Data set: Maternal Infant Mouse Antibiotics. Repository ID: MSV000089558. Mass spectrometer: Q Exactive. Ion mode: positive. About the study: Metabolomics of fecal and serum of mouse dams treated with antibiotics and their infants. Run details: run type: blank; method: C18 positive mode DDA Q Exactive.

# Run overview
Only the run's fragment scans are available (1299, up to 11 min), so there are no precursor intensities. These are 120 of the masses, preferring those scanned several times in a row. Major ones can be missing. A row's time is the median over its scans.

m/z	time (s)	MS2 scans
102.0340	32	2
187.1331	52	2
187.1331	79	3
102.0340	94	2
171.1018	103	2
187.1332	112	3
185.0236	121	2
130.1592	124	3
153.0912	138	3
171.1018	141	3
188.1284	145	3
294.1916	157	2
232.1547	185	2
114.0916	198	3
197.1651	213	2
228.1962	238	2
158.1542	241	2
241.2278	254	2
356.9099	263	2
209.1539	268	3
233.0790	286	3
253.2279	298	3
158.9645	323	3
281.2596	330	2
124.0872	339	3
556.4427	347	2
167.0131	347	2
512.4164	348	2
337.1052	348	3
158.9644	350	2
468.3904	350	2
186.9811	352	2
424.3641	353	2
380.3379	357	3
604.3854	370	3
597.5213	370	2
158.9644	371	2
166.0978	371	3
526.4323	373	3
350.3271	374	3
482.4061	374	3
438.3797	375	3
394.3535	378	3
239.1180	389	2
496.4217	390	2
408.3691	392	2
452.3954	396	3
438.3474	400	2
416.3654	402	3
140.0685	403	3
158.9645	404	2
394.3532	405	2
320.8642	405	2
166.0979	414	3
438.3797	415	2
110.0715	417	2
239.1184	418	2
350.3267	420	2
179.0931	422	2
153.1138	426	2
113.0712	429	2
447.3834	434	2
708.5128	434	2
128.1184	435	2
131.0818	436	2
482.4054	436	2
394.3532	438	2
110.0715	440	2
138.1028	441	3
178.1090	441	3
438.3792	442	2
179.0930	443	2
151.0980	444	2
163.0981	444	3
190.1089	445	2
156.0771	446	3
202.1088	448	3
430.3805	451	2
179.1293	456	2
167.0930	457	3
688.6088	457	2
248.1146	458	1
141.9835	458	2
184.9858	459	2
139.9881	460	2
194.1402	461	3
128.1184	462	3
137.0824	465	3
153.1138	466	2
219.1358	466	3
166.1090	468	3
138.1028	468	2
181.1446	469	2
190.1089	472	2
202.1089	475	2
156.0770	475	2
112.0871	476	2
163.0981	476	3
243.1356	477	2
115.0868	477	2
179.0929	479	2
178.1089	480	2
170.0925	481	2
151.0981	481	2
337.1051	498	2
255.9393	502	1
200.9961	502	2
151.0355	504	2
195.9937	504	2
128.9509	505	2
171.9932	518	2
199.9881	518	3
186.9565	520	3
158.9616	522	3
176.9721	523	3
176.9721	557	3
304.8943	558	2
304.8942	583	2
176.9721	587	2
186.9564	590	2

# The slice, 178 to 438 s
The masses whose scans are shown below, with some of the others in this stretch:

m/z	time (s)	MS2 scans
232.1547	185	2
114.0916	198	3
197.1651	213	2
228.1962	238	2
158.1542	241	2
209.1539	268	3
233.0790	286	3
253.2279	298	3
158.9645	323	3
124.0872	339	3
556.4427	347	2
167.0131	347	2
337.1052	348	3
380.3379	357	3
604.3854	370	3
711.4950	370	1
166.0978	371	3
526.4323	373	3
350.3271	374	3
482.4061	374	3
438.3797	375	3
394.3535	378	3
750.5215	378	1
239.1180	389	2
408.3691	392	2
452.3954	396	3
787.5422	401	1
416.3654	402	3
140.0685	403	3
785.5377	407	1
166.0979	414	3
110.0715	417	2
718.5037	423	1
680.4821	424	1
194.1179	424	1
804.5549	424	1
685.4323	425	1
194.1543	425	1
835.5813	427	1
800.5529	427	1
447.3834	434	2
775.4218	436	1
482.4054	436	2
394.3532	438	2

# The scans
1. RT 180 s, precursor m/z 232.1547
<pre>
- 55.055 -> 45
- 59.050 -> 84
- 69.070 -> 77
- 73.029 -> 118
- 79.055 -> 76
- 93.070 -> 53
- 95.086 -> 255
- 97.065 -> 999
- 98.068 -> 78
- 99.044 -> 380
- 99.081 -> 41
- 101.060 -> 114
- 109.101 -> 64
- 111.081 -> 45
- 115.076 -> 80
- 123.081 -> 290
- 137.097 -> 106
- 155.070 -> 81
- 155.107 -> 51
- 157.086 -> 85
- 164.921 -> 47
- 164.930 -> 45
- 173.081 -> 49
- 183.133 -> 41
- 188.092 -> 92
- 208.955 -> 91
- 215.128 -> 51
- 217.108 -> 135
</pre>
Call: C11H22NO4+; most likely C11H18O4 as [M+NH4]+. No structure assigned.
Annotated peaks: 55.055 C4H7+ (C7H15NO4 lost); 59.050 C3H7O+ (C8H15NO3 lost); 69.070 C5H9+ (C6H13NO4 lost); 73.029 C3H5O2+ (C8H17NO2 lost); 79.055 C6H7+; 93.070 C7H9+; 95.086 C7H11+ (C4H11NO4 lost); 97.065 C6H9O+ (C5H13NO3 lost); 99.044 C5H7O2+ (C6H15NO2 lost); 99.081 C6H11O+ (C5H11NO3 lost); 101.060 C5H9O2+ (C6H13NO2 lost); 109.101 C8H13+ (C3H9NO4 lost); 111.081 C7H11O+ (C4H11NO3 lost); 115.076 C6H11O2+ (C5H11NO2 lost); 123.081 C8H11O+; 137.097 C9H13O+; 155.070 C8H11O3+; 155.107 C9H15O2+ (C2H7NO2 lost); 157.086 C8H13O3+ (C3H9NO lost); 173.081 C8H13O4+ (C3H9N lost); 188.092 C8H14NO4+ (C3H8 lost); 215.128 C11H19O4+ (NH3 lost)

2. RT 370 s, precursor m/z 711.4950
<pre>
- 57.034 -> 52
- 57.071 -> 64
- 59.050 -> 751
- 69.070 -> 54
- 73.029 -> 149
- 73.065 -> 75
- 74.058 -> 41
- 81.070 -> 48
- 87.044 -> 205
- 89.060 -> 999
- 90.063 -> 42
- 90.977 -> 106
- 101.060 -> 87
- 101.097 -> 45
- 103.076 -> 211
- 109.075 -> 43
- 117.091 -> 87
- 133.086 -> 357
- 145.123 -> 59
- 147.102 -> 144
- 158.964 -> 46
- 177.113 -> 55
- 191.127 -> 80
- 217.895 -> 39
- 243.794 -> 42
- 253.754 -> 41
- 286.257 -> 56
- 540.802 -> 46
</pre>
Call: By mass alone: 147.102 C7H15O3+, 145.123 C8H17O2+, 133.086 C6H13O3+, 117.091 C6H13O2+, 103.076 C5H11O2+, 101.060 C5H9O2+, 89.060 C4H9O2+, 87.044 C4H7O2+, 73.065 C4H9O+, 73.029 C3H5O2+, 69.070 C5H9+, 59.050 C3H7O+, 57.071 C4H9+, 57.034 C3H5O+. Often a marker: 133.086 (polyethylene glycol unit), 89.060 (polyethylene glycol unit); isomers are possible. No formula scored well. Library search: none.

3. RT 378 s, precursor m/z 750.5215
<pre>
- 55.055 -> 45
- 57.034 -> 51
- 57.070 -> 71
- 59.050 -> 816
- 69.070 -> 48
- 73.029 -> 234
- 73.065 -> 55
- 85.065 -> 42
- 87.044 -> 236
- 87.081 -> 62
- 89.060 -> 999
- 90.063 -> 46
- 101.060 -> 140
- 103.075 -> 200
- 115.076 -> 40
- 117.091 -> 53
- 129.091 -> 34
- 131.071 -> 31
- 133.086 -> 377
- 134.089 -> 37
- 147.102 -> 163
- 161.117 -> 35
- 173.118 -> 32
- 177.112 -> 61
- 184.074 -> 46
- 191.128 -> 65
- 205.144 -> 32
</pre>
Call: By mass alone: 147.102 C7H15O3+, 133.086 C6H13O3+, 117.091 C6H13O2+, 103.075 C5H11O2+, 101.060 C5H9O2+, 89.060 C4H9O2+, 87.081 C5H11O+, 87.044 C4H7O2+, 73.065 C4H9O+, 73.029 C3H5O2+, 59.050 C3H7O+, 57.070 C4H9+, 57.034 C3H5O+. Often a marker: 133.086 (polyethylene glycol unit), 89.060 (polyethylene glycol unit); isomers are possible. No formula scored well. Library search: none.

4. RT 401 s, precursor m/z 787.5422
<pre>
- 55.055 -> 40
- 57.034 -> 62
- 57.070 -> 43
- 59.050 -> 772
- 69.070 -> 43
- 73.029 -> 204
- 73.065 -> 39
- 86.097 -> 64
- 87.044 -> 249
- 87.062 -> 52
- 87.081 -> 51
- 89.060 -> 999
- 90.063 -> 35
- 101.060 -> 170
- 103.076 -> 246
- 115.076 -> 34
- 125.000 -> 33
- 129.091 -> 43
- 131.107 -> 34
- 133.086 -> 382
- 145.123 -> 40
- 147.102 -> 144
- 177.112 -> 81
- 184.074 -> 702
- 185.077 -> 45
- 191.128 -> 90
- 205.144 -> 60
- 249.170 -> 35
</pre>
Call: By mass alone: 147.102 C7H15O3+, 133.086 C6H13O3+, 103.076 C5H11O2+, 101.060 C5H9O2+, 89.060 C4H9O2+, 87.081 C5H11O+, 87.044 C4H7O2+, 86.097 C5H12N+, 73.029 C3H5O2+, 59.050 C3H7O+, 57.034 C3H5O+. Often a marker: 133.086 (polyethylene glycol unit), 89.060 (polyethylene glycol unit); isomers are possible. No formula scored well. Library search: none.

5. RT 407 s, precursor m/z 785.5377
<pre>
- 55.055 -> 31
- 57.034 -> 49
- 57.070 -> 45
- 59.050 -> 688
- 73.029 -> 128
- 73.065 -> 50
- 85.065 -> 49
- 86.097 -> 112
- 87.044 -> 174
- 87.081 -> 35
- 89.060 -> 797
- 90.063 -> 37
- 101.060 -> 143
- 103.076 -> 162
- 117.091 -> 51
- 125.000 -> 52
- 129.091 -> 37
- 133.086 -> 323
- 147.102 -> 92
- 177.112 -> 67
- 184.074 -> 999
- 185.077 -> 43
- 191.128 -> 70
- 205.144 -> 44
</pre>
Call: By mass alone: 147.102 C7H15O3+, 133.086 C6H13O3+, 117.091 C6H13O2+, 103.076 C5H11O2+, 101.060 C5H9O2+, 89.060 C4H9O2+, 87.044 C4H7O2+, 86.097 C5H12N+, 73.029 C3H5O2+, 59.050 C3H7O+. Often a marker: 133.086 (polyethylene glycol unit), 89.060 (polyethylene glycol unit); isomers are possible. No formula scored well. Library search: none.

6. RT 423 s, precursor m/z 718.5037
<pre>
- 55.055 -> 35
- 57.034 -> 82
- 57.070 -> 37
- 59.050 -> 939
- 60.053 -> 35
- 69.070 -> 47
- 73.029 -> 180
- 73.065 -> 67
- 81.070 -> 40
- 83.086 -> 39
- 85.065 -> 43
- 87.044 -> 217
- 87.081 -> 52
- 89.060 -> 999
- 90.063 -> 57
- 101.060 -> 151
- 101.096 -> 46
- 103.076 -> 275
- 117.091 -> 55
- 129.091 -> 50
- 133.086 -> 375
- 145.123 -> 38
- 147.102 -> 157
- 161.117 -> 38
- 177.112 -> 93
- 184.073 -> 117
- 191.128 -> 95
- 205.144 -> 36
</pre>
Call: Tentative formulas, best first: C38H73NO9P+, score 0.65. If right, neutral C38H72NO9P, [M+H]+. If C38H73NO9P+: assigned product ions: 191.128 C9H19O4+, 184.073 C5H15NO4P+, 147.102 C7H15O3+, 129.091 C7H13O2+, 117.091 C6H13O2+, 103.076 C5H11O2+, 101.096 C6H13O+, 101.060 C5H9O2+, 87.081 C5H11O+, 87.044 C4H7O2+, 85.065 C5H9O+, 81.070 C6H9+, 73.065 C4H9O+, 73.029 C3H5O2+, 69.070 C5H9+, 59.050 C3H7O+, 57.034 C3H5O+. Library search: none.

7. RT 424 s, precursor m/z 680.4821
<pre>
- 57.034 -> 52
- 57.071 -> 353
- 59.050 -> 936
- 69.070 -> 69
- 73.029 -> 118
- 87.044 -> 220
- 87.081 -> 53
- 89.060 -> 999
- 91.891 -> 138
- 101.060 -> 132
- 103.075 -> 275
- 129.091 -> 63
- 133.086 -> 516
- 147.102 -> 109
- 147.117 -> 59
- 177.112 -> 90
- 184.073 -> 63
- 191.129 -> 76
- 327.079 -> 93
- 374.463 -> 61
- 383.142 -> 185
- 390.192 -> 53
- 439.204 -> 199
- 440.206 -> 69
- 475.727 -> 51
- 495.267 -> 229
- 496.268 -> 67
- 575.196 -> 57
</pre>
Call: Best ion formula, uncertain: C42H67NO4P+. This scan alone may not settle the call.

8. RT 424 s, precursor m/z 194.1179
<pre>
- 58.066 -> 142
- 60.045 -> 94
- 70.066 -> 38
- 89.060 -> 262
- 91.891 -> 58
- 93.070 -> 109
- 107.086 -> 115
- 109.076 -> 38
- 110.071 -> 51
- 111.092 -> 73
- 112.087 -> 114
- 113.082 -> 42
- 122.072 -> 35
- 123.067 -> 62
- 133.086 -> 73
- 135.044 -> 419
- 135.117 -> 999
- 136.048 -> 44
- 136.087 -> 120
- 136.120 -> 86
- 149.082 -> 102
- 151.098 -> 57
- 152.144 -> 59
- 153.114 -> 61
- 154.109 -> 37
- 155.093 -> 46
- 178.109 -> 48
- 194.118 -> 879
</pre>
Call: Best ion formula, uncertain: C11H16NO2+. This scan alone may not settle the call.
Annotated peaks: 58.066 C3H8N+ (C8H8O2 lost); 60.045 C2H6NO+ (C9H10O lost); 93.070 C7H9+ (C4H7NO2 lost); 107.086 C8H11+ (C3H5NO2 lost); 135.044 C8H7O2+ (C3H9N lost); 135.117 C10H15+ (CHNO2 lost); 194.118 C11H16NO2+ precursor
Candidates, with the chance of each: (3-carboxyphenyl)methyl-trimethylazanium, C[N+](C)(C)Cc1cccc(C(=O)O)c1 as [M]+, p=0.24; (4-carboxyphenyl)methyl-trimethylazanium, C[N+](C)(C)Cc1ccc(C(=O)O)cc1 as [M]+, p=0.13; 1,3-Benzodioxolylbutanamine, CCC(N)Cc1ccc2c(c1)OCO2 as [M+H]+, p=0.05; other, p=0.58

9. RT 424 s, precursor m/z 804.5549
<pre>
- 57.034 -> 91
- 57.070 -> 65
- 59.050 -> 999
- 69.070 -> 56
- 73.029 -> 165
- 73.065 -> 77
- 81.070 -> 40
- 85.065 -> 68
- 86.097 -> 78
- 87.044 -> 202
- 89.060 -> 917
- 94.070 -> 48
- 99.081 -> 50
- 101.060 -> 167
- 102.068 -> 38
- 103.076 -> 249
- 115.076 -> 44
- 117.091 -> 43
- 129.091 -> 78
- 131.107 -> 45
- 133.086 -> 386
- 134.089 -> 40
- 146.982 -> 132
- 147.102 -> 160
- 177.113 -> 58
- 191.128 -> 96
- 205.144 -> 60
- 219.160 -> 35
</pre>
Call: Best ion formula, uncertain: C44H80NNaO8P+.
Annotated peaks: 57.034 C3H5O+; 57.070 C4H9+; 59.050 C3H7O+; 69.070 C5H9+; 73.029 C3H5O2+; 73.065 C4H9O+; 81.070 C6H9+; 85.065 C5H9O+; 86.097 C5H12N+; 87.044 C4H7O2+; 99.081 C6H11O+; 101.060 C5H9O2+; 103.076 C5H11O2+; 115.076 C6H11O2+; 117.091 C6H13O2+; 129.091 C7H13O2+; 131.107 C7H15O2+; 146.982 C2H5NaO4P+; 147.102 C7H15O3+; 191.128 C9H19O4+; 205.144 C10H21O4+

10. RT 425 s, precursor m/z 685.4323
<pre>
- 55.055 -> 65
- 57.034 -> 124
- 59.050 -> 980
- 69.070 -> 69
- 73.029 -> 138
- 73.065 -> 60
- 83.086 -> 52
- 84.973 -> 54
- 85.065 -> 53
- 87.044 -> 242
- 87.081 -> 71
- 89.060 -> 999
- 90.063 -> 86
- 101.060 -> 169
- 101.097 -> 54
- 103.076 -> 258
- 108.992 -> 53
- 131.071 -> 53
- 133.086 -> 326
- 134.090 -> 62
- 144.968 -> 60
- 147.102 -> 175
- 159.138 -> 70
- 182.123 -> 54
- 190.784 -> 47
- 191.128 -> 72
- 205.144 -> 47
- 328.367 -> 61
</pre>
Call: Tentative formulas, best first: C40H61O9+, score 0.75. If right, neutral C40H60O9, [M+H]+. If C40H61O9+: fragment formulas: 205.144 C10H21O4+, 191.128 C9H19O4+, 159.138 C9H19O2+, 147.102 C7H15O3+, 131.071 C6H11O3+, 103.076 C5H11O2+, 101.097 C6H13O+, 101.060 C5H9O2+, 87.081 C5H11O+, 87.044 C4H7O2+, 85.065 C5H9O+, 83.086 C6H11+, 73.065 C4H9O+, 73.029 C3H5O2+, 69.070 C5H9+, 59.050 C3H7O+, 57.034 C3H5O+, 55.055 C4H7+. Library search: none.

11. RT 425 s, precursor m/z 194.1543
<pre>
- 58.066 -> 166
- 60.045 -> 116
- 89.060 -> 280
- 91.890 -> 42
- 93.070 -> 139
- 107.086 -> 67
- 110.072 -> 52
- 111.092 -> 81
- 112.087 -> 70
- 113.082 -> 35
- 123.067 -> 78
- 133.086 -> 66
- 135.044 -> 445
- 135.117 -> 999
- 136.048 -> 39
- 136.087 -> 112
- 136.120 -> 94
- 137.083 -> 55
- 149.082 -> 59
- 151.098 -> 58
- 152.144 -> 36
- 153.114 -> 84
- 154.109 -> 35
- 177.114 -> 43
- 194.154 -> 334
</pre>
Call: C12H20NO+; most likely C12H19NO as [M+H]+. No structure assigned. This scan alone may not settle the call.
Annotated peaks: 58.066 C3H8N+ (C9H12O lost); 60.045 C2H6NO+ (C10H14 lost); 93.070 C7H9+ (C5H11NO lost); 107.086 C8H11+ (C4H9NO lost); 135.117 C10H15+ (C2H5NO lost); 194.154 C12H20NO+ precursor

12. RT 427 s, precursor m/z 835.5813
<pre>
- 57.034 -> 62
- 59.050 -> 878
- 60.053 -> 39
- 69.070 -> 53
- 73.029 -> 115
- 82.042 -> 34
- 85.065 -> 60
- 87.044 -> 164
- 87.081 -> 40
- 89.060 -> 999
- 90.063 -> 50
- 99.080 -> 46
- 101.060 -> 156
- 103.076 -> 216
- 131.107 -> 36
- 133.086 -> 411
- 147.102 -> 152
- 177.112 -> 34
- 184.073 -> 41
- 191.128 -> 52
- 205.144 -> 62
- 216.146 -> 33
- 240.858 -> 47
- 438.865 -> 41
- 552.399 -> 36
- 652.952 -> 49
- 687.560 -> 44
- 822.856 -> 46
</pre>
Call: By mass alone: 147.102 C7H15O3+, 133.086 C6H13O3+, 103.076 C5H11O2+, 101.060 C5H9O2+, 89.060 C4H9O2+, 87.044 C4H7O2+, 85.065 C5H9O+, 73.029 C3H5O2+, 69.070 C5H9+, 59.050 C3H7O+, 57.034 C3H5O+. Often a marker: 133.086 (polyethylene glycol unit), 89.060 (polyethylene glycol unit); isomers are possible. No formula scored well. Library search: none.

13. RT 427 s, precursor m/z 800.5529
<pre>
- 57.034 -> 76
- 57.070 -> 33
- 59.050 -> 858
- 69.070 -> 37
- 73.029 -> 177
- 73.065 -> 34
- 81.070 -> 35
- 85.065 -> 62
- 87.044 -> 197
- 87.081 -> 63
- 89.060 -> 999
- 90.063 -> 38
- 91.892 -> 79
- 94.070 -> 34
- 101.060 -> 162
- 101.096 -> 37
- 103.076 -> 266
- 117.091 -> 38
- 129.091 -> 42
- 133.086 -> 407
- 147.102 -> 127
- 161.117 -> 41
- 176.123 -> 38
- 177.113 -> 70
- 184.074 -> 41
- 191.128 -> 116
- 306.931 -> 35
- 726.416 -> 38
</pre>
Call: By mass alone: 147.102 C7H15O3+, 133.086 C6H13O3+, 103.076 C5H11O2+, 101.060 C5H9O2+, 89.060 C4H9O2+, 87.081 C5H11O+, 87.044 C4H7O2+, 85.065 C5H9O+, 73.029 C3H5O2+, 59.050 C3H7O+, 57.034 C3H5O+. Often a marker: 133.086 (polyethylene glycol unit), 89.060 (polyethylene glycol unit); isomers are possible. No formula scored well. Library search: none.

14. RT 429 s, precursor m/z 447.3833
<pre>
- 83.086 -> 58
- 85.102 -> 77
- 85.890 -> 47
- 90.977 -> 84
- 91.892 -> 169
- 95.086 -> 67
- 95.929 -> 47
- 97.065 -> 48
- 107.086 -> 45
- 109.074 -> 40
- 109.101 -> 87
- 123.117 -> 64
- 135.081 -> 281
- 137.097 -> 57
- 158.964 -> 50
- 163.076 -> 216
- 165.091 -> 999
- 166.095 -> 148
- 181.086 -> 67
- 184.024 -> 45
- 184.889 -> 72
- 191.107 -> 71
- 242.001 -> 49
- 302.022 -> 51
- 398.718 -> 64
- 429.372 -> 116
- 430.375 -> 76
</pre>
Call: C29H51O3+; most likely C29H50O3 as [M+H]+. No structure assigned. Class: Prenol lipids.
Annotated peaks: 83.086 C6H11+; 85.102 C6H13+; 95.086 C7H11+; 97.065 C6H9O+; 107.086 C8H11+; 109.101 C8H13+; 123.117 C9H15+; 135.081 C9H11O+; 137.097 C9H13O+; 163.076 C10H11O2+; 165.091 C10H13O2+; 181.086 C10H13O3+; 191.107 C12H15O2+; 429.372 C29H49O2+ (H2O lost)
Candidates for C29H50O3 [M+H]+, with the chance of each: Tocopherylquinone, CC1=C(C)C(=O)C(CCC(C)(O)CCCC(C)CCCC(C)CCCC(C)C)=C(C)C1=O, p=0.50; CC1=C(C)C(=O)C2(CCC(C)CCCC(C)CCCC(C)CCCC(C)C)OC2(C)C1=O, p=0.06; CC1=C(C)C2=C(CCC(C)(CCCC(C)CCCC(C)CCCC(C)C)O2)C(C)(O)C1=O, p=0.06; Cc1c(O)c(C)c2c(c1CO)OC(C)(CCCC(C)CCCC(C)CCCC(C)C)CC2, p=0.05; CC1=C(C)C(C)(O)C(=O)C2=C1OC(C)(CCCC(C)CCCC(C)CCCC(C)C)CC2, p=0.04; other, p=0.29

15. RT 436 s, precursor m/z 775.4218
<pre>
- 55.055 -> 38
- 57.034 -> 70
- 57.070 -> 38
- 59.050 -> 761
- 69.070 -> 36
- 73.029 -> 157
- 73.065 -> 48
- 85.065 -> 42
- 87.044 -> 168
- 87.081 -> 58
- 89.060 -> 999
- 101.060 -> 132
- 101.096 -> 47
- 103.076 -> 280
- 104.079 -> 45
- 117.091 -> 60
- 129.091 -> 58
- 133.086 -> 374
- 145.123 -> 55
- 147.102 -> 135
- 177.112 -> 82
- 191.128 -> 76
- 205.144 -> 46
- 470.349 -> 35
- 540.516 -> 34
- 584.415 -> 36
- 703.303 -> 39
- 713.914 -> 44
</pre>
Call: By mass alone: 147.102 C7H15O3+, 145.123 C8H17O2+, 133.086 C6H13O3+, 129.091 C7H13O2+, 117.091 C6H13O2+, 103.076 C5H11O2+, 101.060 C5H9O2+, 89.060 C4H9O2+, 87.081 C5H11O+, 87.044 C4H7O2+, 73.029 C3H5O2+, 59.050 C3H7O+, 57.034 C3H5O+. Often a marker: 133.086 (polyethylene glycol unit), 89.060 (polyethylene glycol unit); isomers are possible. No formula scored well. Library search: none.

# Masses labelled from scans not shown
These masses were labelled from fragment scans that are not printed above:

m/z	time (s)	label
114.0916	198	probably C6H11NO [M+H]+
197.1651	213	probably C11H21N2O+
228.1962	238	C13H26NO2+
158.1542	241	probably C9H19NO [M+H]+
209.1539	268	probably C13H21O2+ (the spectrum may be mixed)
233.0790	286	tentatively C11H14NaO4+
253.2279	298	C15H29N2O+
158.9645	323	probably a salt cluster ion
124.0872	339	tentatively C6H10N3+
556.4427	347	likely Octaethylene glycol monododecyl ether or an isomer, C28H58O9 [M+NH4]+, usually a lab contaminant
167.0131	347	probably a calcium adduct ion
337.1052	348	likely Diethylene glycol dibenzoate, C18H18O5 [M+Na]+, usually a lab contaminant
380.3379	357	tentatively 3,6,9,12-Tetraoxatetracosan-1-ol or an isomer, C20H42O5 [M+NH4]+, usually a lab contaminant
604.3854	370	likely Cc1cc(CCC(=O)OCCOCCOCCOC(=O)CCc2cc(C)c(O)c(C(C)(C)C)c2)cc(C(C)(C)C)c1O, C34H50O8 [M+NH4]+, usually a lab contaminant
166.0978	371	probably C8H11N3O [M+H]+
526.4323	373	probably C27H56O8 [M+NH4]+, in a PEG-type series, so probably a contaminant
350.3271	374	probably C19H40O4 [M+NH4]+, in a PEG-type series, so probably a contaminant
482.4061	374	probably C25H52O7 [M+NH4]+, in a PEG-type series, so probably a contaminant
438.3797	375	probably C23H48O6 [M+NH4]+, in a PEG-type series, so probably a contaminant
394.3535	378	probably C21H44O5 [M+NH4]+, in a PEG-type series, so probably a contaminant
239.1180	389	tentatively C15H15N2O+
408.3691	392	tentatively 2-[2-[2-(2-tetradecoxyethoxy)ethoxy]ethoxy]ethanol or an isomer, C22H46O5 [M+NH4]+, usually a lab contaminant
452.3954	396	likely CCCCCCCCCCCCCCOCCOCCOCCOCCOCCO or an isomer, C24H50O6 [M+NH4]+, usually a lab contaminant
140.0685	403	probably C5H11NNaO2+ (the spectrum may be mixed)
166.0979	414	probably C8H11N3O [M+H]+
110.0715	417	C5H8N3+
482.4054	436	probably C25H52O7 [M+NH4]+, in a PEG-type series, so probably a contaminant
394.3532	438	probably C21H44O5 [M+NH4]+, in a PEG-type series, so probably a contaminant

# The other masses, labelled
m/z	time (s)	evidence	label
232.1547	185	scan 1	probably C11H18O4 [M+NH4]+
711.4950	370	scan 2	unknown
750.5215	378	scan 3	unknown
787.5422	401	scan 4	unknown
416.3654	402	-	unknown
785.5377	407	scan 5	unknown
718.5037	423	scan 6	unknown
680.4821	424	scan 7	tentatively C42H67NO4P+
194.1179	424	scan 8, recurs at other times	tentatively C11H16NO2+ (perhaps background, or a peak's tail)
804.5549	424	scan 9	tentatively C44H80NNaO8P+
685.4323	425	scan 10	unknown
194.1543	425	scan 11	probably C12H19NO [M+H]+
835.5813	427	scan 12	unknown
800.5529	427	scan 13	unknown
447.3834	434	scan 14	probably C29H50O3 [M+H]+
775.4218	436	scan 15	unknown